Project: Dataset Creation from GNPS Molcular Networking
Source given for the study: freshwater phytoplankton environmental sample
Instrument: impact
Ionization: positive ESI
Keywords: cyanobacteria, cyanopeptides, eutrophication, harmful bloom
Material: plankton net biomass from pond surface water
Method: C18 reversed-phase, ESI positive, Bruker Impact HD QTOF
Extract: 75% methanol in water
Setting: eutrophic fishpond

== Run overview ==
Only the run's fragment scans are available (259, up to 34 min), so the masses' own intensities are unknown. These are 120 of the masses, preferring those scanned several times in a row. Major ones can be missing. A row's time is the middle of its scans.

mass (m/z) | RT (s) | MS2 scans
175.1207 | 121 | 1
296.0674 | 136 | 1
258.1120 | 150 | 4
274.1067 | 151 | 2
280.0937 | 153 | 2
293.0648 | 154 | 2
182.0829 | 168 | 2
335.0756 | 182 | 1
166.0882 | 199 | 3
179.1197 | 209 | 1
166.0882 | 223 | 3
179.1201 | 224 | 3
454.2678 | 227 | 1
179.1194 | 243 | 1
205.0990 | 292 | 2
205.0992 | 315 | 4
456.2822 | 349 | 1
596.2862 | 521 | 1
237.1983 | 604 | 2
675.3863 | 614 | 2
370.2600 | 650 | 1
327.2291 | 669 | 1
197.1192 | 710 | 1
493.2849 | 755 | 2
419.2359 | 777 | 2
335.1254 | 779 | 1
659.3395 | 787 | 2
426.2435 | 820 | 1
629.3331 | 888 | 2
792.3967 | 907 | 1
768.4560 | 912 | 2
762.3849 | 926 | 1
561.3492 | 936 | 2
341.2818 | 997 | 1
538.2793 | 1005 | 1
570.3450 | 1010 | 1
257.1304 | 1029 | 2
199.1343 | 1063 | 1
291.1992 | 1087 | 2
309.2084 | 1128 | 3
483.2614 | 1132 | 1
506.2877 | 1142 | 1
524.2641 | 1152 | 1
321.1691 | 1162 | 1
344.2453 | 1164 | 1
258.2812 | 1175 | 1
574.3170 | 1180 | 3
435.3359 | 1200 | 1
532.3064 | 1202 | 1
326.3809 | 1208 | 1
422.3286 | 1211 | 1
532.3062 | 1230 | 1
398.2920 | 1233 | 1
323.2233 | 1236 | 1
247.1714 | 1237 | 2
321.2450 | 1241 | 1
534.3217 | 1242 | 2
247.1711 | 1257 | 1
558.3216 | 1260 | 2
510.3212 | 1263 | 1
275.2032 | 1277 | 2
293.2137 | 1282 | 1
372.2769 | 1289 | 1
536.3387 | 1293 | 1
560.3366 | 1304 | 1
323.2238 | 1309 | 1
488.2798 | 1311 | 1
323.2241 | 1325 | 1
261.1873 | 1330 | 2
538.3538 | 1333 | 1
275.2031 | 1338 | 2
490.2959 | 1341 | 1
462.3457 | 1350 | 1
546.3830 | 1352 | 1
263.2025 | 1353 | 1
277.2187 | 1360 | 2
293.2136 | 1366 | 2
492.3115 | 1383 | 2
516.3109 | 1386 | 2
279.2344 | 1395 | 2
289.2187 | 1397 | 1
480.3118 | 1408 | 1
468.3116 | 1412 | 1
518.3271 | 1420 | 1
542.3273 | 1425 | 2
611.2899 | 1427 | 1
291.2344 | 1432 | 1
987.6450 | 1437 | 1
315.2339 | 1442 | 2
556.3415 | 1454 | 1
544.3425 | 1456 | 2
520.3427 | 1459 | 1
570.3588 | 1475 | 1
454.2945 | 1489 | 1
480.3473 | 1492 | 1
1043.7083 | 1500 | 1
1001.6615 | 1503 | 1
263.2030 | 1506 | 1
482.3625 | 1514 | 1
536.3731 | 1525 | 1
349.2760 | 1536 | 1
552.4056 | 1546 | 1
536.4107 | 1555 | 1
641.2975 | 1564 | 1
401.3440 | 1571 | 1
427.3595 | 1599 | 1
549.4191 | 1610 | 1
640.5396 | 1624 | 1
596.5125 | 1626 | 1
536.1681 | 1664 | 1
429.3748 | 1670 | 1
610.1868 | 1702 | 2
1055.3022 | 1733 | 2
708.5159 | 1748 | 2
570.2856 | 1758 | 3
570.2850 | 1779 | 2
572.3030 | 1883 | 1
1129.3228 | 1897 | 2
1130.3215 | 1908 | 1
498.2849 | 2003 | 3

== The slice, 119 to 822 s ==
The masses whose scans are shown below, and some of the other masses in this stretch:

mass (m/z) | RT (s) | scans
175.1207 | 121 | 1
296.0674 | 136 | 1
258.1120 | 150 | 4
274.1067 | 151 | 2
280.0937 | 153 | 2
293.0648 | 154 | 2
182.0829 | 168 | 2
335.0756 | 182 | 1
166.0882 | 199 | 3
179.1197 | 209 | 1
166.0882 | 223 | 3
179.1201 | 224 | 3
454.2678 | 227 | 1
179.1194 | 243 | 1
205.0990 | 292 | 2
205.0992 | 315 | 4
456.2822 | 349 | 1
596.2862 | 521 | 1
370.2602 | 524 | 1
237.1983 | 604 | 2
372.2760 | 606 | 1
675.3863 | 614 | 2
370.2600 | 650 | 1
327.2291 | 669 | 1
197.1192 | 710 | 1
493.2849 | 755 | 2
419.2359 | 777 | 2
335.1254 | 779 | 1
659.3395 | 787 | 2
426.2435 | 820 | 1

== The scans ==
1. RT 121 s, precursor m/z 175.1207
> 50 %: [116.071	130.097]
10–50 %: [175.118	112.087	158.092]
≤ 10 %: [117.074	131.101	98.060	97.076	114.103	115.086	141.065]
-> Likely Arginine, NC(N)=NCCCC(N)C(=O)O (C6H14N4O2, [M+H]+). Likely class: Carboxylic acids and derivatives.
Peaks: 98.060 C5H8NO+ (loss of CH7N3O); 112.087 C5H10N3+ (loss of CH5NO2); 116.071 C5H10NO2+ (*CCCC(N)C(=O)O); 130.097 C5H12N3O+ (loss of CH3NO); 158.092 C6H12N3O2+ (loss of NH3); 175.118 C6H15N4O2+ (precursor)
Possible structures for C6H14N4O2 [M+H]+ (probability): Arginine, NC(N)=NCCCC(N)C(=O)O: 90%; other: 10%

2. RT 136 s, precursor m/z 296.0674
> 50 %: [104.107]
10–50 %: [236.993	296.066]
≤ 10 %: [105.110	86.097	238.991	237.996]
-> Likely Glycero-3-phosphocholine, C[N+](C)(C)CCOP(=O)([O-])OCC(O)CO (C8H20NO6P, [M+K]+). Likely class: Glycerophospholipids.
Peaks: 104.107 C5H14NO+ choline; 236.993 C5H11KO6P+ (*CCOP(=O)([O-])OCC(O)CO); 296.066 C8H20KNO6P+ (precursor)
Possible structures for C8H20NO6P [M+K]+ (probability): Glycero-3-phosphocholine, C[N+](C)(C)CCOP(=O)([O-])OCC(O)CO: 87%; other: 13%

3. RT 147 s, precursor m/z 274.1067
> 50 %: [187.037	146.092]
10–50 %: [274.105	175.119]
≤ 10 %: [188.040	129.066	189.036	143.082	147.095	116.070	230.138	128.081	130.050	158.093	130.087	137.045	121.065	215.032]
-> Low-mass fragments fit 146.092 C5H12N3O2+, 143.082 C6H11N2O2+, 129.066 C5H9N2O2+. No confident formula. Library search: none.

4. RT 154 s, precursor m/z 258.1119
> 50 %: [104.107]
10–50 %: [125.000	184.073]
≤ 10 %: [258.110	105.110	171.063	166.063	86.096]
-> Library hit: Glycero-3-phosphocholine; C8H20NO6P; [M+H]+; C[N+](C)(C)CCOP(=O)([O-])OCC(O)CO. Compound class: Lipids and lipid-like molecules / Glycerophospholipids.
Peaks: 86.096 C5H12N+ (loss of C3H9O6P); 104.107 C5H14NO+ (loss of C3H7O5P); 125.000 C2H6O4P+ (loss of C6H15NO2); 166.063 C5H13NO3P+ (loss of C3H8O3); 184.073 C5H15NO4P+ (loss of C3H6O2); 258.110 C8H21NO6P+ (precursor)

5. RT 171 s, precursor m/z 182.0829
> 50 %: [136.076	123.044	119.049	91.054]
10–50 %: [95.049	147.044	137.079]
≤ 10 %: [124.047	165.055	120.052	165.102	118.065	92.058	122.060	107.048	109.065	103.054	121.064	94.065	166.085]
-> Tyrosine, C9H11NO3, [M+H]+, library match (level 2). SMILES NC(Cc1ccc(O)cc1)C(=O)O. Class: Organic acids and derivatives > Carboxylic acids and derivatives.
Peaks: 91.054 C7H7+ (loss of C2H5NO3); 95.049 C6H7O+ (loss of C3H5NO2); 103.054 C8H7+ (loss of CH5NO3); 118.065 C8H8N+ (loss of CH2O2 + H2O); 119.049 C8H7O+ (loss of CH5NO2); 123.044 C7H7O2+ (loss of C2H5NO); 136.076 C8H10NO+ (loss of CH2O2); 147.044 C9H7O2+ (loss of H2O + NH3)

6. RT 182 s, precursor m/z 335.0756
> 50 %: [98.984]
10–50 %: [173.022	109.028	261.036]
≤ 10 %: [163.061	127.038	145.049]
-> Ion C9H20O11P+, likely [M+H]+ of C9H19O11P; structure open. Likely class: Glycerophospholipids.
Peaks: 98.984 H4O4P+; 109.028 C6H5O2+; 127.038 C6H7O3+; 145.049 C6H9O4+; 163.061 C6H11O5+ (loss of C3H9O6P); 173.022 C3H10O6P+ (loss of C6H10O5)
Possible structures for C9H19O11P [M+H]+ (probability): Glycerylphosphoinositol, O=P(O)(OCC(O)CO)OC1C(O)C(O)C(O)C(O)C1O: 39%; O=P(O)(OCC(O)CO)OC1OC(CO)C(O)C(O)C1O: 4%; O=P(O)(OC(CO)CO)OC1C(O)C(O)C(O)C(O)C1O (in silico): 3%; other: 54%

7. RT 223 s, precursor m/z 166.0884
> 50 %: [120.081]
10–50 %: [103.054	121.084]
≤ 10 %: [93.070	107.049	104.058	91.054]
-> [M+H]+ of C9H11NO2: Phenylalanine, NC(Cc1ccccc1)C(=O)O. Likely class: Carboxylic acids and derivatives.
Peaks: 103.054 C8H7+ (loss of CH5NO2); 120.081 C8H10N+ phenylalanine immonium
Possible structures for C9H11NO2 [M+H]+ (probability): Phenylalanine, NC(Cc1ccccc1)C(=O)O: 95%; other: 5%

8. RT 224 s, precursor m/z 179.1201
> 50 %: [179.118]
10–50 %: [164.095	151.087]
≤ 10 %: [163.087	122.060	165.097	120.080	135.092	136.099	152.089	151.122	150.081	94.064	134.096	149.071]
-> Low-mass fragments fit 122.060 C7H8NO+. No confident formula. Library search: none.

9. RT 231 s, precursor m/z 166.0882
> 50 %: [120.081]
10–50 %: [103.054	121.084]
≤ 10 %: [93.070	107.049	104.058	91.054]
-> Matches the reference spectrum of Phenylalanine. Formula C9H11NO2, ion [M+H]+, structure NC(Cc1ccccc1)C(=O)O. Class: Carboxylic acids and derivatives.
Peaks: 91.054 C7H7+ (loss of C2H5NO2); 93.070 C7H9+ (loss of C2H3NO2); 103.054 C8H7+ (loss of CH5NO2); 107.049 C7H7O+ (loss of C2H5NO); 120.081 C8H10N+ (loss of CH2O2)

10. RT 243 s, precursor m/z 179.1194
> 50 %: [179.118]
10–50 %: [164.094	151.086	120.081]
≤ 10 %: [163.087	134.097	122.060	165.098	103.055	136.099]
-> The ion is best explained as C10H15N2O+.
Peaks: 103.055 C8H7+ (loss of C2H8N2O); 120.081 C8H10N+ (loss of C2H5NO); 122.060 C7H8NO+ (loss of C3H7N); 134.097 C9H12N+ (loss of CH3NO); 151.086 C8H11N2O+ (loss of C2H4); 163.087 C9H11N2O+ (loss of CH4); 164.094 C9H12N2O+•; 179.118 C10H15N2O+ (precursor)

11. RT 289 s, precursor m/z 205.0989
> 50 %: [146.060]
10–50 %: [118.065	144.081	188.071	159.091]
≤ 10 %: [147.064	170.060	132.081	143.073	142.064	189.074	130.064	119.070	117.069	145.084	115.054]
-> C11H12N2O2, seen as [M+H]+. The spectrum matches Tryptophan, C(c1c[nH]c2ccccc12)C(N)C(=O)O (MSI level 2). Compound class: Organoheterocyclic compounds > Indoles and derivatives.
Peaks: 115.054 C9H7+ (loss of C2H6N2O2); 117.069 C9H9+ (loss of C2H4N2O2); 118.065 C8H8N+ (*c1c[nH]c2ccccc12); 132.081 C9H10N+ (*Cc1c[nH]c2ccccc12); 144.081 C10H10N+ (loss of CH3NO2); 146.060 C9H8NO+ (loss of C2H5NO); 159.091 C10H11N2+ tryptophan immonium; 170.060 C11H8NO+ (loss of H2O + NH3); 188.071 C11H10NO2+ (loss of NH3)

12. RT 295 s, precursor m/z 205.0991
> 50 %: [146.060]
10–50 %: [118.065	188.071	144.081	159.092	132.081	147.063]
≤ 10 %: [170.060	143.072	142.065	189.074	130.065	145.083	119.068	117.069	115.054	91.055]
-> [M+H]+, C11H12N2O2, NC(Cc1c[nH]c2ccccc12)C(=O)O, Tryptophan [level 2]. (Indoles and derivatives).
Peaks: 91.055 C7H7+ (loss of C4H6N2O2); 115.054 C9H7+ (loss of C2H6N2O2); 118.065 C8H8N+ (*c1c[nH]c2ccccc12); 130.065 C9H8N+ indolylmethyl (quinolinium); 132.081 C9H10N+ (*Cc1c[nH]c2ccccc12); 142.065 C10H8N+ (loss of CH5NO2); 144.081 C10H10N+ (loss of CH3NO2); 146.060 C9H8NO+ (loss of C2H5NO); 159.092 C10H11N2+ tryptophan immonium; 170.060 C11H8NO+ (loss of H2O + NH3); 188.071 C11H10NO2+ (loss of NH3)

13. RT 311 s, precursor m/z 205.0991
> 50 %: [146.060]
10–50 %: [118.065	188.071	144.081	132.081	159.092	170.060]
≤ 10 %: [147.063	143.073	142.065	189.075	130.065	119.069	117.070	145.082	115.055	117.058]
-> C11H12N2O2, seen as [M+H]+. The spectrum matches Tryptophan, C(N)(Cc1c[nH]c2ccccc12)C(=O)O (MSI level 2). Belongs to Organoheterocyclic compounds / Indoles and derivatives.
Peaks: 115.055 C9H7+ (loss of C2H6N2O2); 117.070 C9H9+ (loss of C2H4N2O2); 118.065 C8H8N+ (*c1c[nH]c2ccccc12); 130.065 C9H8N+ indolylmethyl (quinolinium); 132.081 C9H10N+ (*Cc1c[nH]c2ccccc12); 142.065 C10H8N+ (loss of CH5NO2); 144.081 C10H10N+ (loss of CH3NO2); 146.060 C9H8NO+ (loss of C2H5NO); 159.092 C10H11N2+ tryptophan immonium; 170.060 C11H8NO+ (loss of H2O + NH3); 188.071 C11H10NO2+ (loss of NH3)

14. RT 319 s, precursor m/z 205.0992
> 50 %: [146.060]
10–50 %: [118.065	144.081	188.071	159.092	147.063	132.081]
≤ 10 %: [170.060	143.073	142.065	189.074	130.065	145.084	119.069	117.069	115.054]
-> Likely Tryptophan, NC(Cc1c[nH]c2ccccc12)C(=O)O (C11H12N2O2, [M+H]+). Likely class: Indoles and derivatives.
Peaks: 118.065 C8H8N+ (*c1c[nH]c2ccccc12); 132.081 C9H10N+ (*Cc1c[nH]c2ccccc12); 142.065 C10H8N+ (loss of CH5NO2); 144.081 C10H10N+ (loss of CH3NO2); 146.060 C9H8NO+ (loss of C2H5NO); 159.092 C10H11N2+ tryptophan immonium; 170.060 C11H8NO+ (loss of H2O + NH3); 188.071 C11H10NO2+ (loss of NH3)
Possible structures for C11H12N2O2 [M+H]+ (probability): Tryptophan, NC(Cc1c[nH]c2ccccc12)C(=O)O: 71%; other: 29%

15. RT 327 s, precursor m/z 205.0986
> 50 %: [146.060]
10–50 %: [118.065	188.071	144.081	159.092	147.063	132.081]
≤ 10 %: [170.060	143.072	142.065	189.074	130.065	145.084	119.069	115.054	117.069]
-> Neutral formula C11H12N2O2 ([M+H]+); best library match Tryptophan, SMILES NC(Cc1c[nH]c2ccccc12)C(=O)O. Belongs to Organoheterocyclic compounds > Indoles and derivatives.
Peaks: 115.054 C9H7+ (loss of C2H6N2O2); 117.069 C9H9+ (loss of C2H4N2O2); 118.065 C8H8N+ (*c1c[nH]c2ccccc12); 130.065 C9H8N+ indolylmethyl (quinolinium); 132.081 C9H10N+ (*Cc1c[nH]c2ccccc12); 142.065 C10H8N+ (loss of CH5NO2); 144.081 C10H10N+ (loss of CH3NO2); 146.060 C9H8NO+ (loss of C2H5NO); 159.092 C10H11N2+ tryptophan immonium; 170.060 C11H8NO+ (loss of H2O + NH3); 188.071 C11H10NO2+ (loss of NH3)

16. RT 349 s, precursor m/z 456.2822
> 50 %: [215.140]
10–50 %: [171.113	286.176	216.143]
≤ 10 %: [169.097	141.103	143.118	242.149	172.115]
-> Ion C21H38N5O6+, likely [M+H]+ of C21H37N5O6; structure open. Likely class: Polypeptides.
Peaks: 141.103 C7H13N2O+; 143.118 C7H15N2O+; 169.097 C8H13N2O2+; 171.113 C8H15N2O2+; 215.140 C10H19N2O3+; 286.176 C13H24N3O4+ (loss of C8H14N2O2)

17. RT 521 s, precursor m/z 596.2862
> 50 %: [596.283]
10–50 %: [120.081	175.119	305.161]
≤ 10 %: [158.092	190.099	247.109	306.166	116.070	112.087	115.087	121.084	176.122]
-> Composition C29H38N7O7+; not identified further.
Peaks: 112.087 C5H10N3+; 115.087 C5H11N2O+; 116.070 C5H10NO2+; 120.081 C8H10N+; 158.092 C6H12N3O2+; 175.119 C6H15N4O2+; 190.099 C10H12N3O+; 247.109 C13H15N2O3+; 596.283 C29H38N7O7+ (precursor)

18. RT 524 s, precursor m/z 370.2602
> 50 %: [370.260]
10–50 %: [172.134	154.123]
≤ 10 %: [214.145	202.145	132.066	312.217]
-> Tentative composition C20H36NO5+.
Peaks: 132.066 C5H10NO3+; 154.123 C9H16NO+; 172.134 C9H18NO2+ (loss of C11H18O3); 202.145 C10H20NO3+ (loss of C10H16O2); 214.145 C11H20NO3+ (loss of C9H16O2); 312.217 C17H30NO4+ (loss of C3H6O); 370.260 C20H36NO5+ (precursor)

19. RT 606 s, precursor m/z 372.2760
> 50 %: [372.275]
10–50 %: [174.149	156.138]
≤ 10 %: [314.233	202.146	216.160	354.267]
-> Best formula C20H37NO5 as [M+H]+; not identified further.
Peaks: 156.138 C9H18NO+; 174.149 C9H20NO2+ (loss of C11H18O3); 216.160 C11H22NO3+ (loss of C9H16O2); 314.233 C17H32NO4+ (loss of C3H6O); 372.275 C20H38NO5+ (precursor)

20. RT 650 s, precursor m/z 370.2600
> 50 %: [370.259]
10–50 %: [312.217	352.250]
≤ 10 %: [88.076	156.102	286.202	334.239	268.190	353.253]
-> Tentative composition C20H36NO5+.
Peaks: 88.076 C4H10NO+; 156.102 C8H14NO2+; 268.190 C15H26NO3+ (loss of C5H10O2); 286.202 C15H28NO4+ (loss of C5H8O); 312.217 C17H30NO4+ (loss of C3H6O); 334.239 C20H32NO3+ (loss of 2 H2O); 352.250 C20H34NO4+ (loss of H2O); 370.259 C20H36NO5+ (precursor)

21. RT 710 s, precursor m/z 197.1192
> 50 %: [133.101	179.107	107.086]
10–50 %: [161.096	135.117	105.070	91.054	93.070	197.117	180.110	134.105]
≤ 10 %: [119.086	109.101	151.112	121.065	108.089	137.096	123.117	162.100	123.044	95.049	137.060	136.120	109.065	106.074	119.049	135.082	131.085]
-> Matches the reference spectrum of Loliolide. Formula C11H16O3, ion [M+H]+, structure CC1(C)CC(O)CC2(C)OC(=O)C=C12. Class: Organoheterocyclic compounds / Benzofurans.
Peaks: 91.054 C7H7+ (loss of C4H10O3); 93.070 C7H9+ (loss of C4H8O3); 95.049 C6H7O+ (loss of C5H10O2); 105.070 C8H9+ (loss of C3H8O3); 107.086 C8H11+ (loss of C3H6O3); 109.065 C7H9O+ (loss of C4H8O2); 109.101 C8H13+ (loss of C3H4O3); 119.049 C8H7O+; 119.086 C9H11+ (loss of C2H6O3); 121.065 C8H9O+ (loss of C3H8O2); 123.044 C7H7O2+ (loss of C4H10O); 123.117 C9H15+ (loss of C2H2O3); 131.085 C10H11+; 133.101 C10H13+ (loss of CH2O2 + H2O); 135.117 C10H15+ (loss of CH2O3); 137.060 C8H9O2+ (loss of C3H8O); 137.096 C9H13O+ (loss of C2H4O2); 151.112 C10H15O+ (loss of CH2O2); 161.096 C11H13O+ (loss of 2 H2O); 179.107 C11H15O2+ (loss of H2O); 197.117 C11H17O3+ (precursor)

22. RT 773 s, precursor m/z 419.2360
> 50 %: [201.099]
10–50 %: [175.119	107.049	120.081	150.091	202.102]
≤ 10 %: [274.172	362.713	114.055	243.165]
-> Low-mass fragments fit 120.081 C8H10N+, 114.055 C5H8NO2+. Commonly read as 120.081 (phenylalanine immonium), though other structures fit. No confident formula. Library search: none.

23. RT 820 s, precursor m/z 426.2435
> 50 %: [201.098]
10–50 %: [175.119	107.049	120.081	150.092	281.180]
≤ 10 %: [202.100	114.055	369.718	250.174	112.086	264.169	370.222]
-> Low-mass fragments fit 150.092 C9H12NO+, 120.081 C8H10N+, 114.055 C5H8NO2+. No confident formula. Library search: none.

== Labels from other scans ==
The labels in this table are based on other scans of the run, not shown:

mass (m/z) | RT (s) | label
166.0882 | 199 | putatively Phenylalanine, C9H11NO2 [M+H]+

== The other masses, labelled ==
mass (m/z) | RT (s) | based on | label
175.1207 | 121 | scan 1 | likely Arginine, C6H14N4O2 [M+H]+
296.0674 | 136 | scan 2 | likely Glycero-3-phosphocholine, C8H20NO6P [M+K]+
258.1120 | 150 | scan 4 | putatively Glycero-3-phosphocholine, C8H20NO6P [M+H]+
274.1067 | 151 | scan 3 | unlabelled
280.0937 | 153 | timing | probably [M+Na]+ of the molecule that gives 258.1120 (putatively Glycero-3-phosphocholine)
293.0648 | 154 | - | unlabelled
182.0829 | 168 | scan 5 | putatively Tyrosine, C9H11NO3 [M+H]+
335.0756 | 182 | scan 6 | probably C9H19O11P [M+H]+
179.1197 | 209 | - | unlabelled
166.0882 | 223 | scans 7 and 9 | Phenylalanine, C9H11NO2 [M+H]+
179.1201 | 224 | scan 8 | unlabelled
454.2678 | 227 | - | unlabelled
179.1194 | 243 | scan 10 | C10H15N2O+
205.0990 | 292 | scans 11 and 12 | putatively Tryptophan, C11H12N2O2 [M+H]+
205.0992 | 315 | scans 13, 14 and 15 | putatively Tryptophan, C11H12N2O2 [M+H]+
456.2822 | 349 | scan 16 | probably C21H37N5O6 [M+H]+
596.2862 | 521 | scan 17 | C29H38N7O7+
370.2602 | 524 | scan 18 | tentatively C20H36NO5+
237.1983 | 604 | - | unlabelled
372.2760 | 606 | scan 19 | probably C20H37NO5 [M+H]+
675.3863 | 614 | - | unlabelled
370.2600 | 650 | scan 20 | tentatively C20H36NO5+
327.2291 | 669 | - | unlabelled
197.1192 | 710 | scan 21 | putatively Loliolide, C11H16O3 [M+H]+
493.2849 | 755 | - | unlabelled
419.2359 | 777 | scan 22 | unlabelled
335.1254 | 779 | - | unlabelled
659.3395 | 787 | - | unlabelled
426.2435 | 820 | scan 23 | unlabelled

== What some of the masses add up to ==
- At 150 s, 2 masses probably come from one molecule, putatively Glycero-3-phosphocholine (C8H20NO6P): 258.1120 [M+H]+ and 280.0937 [M+Na]+.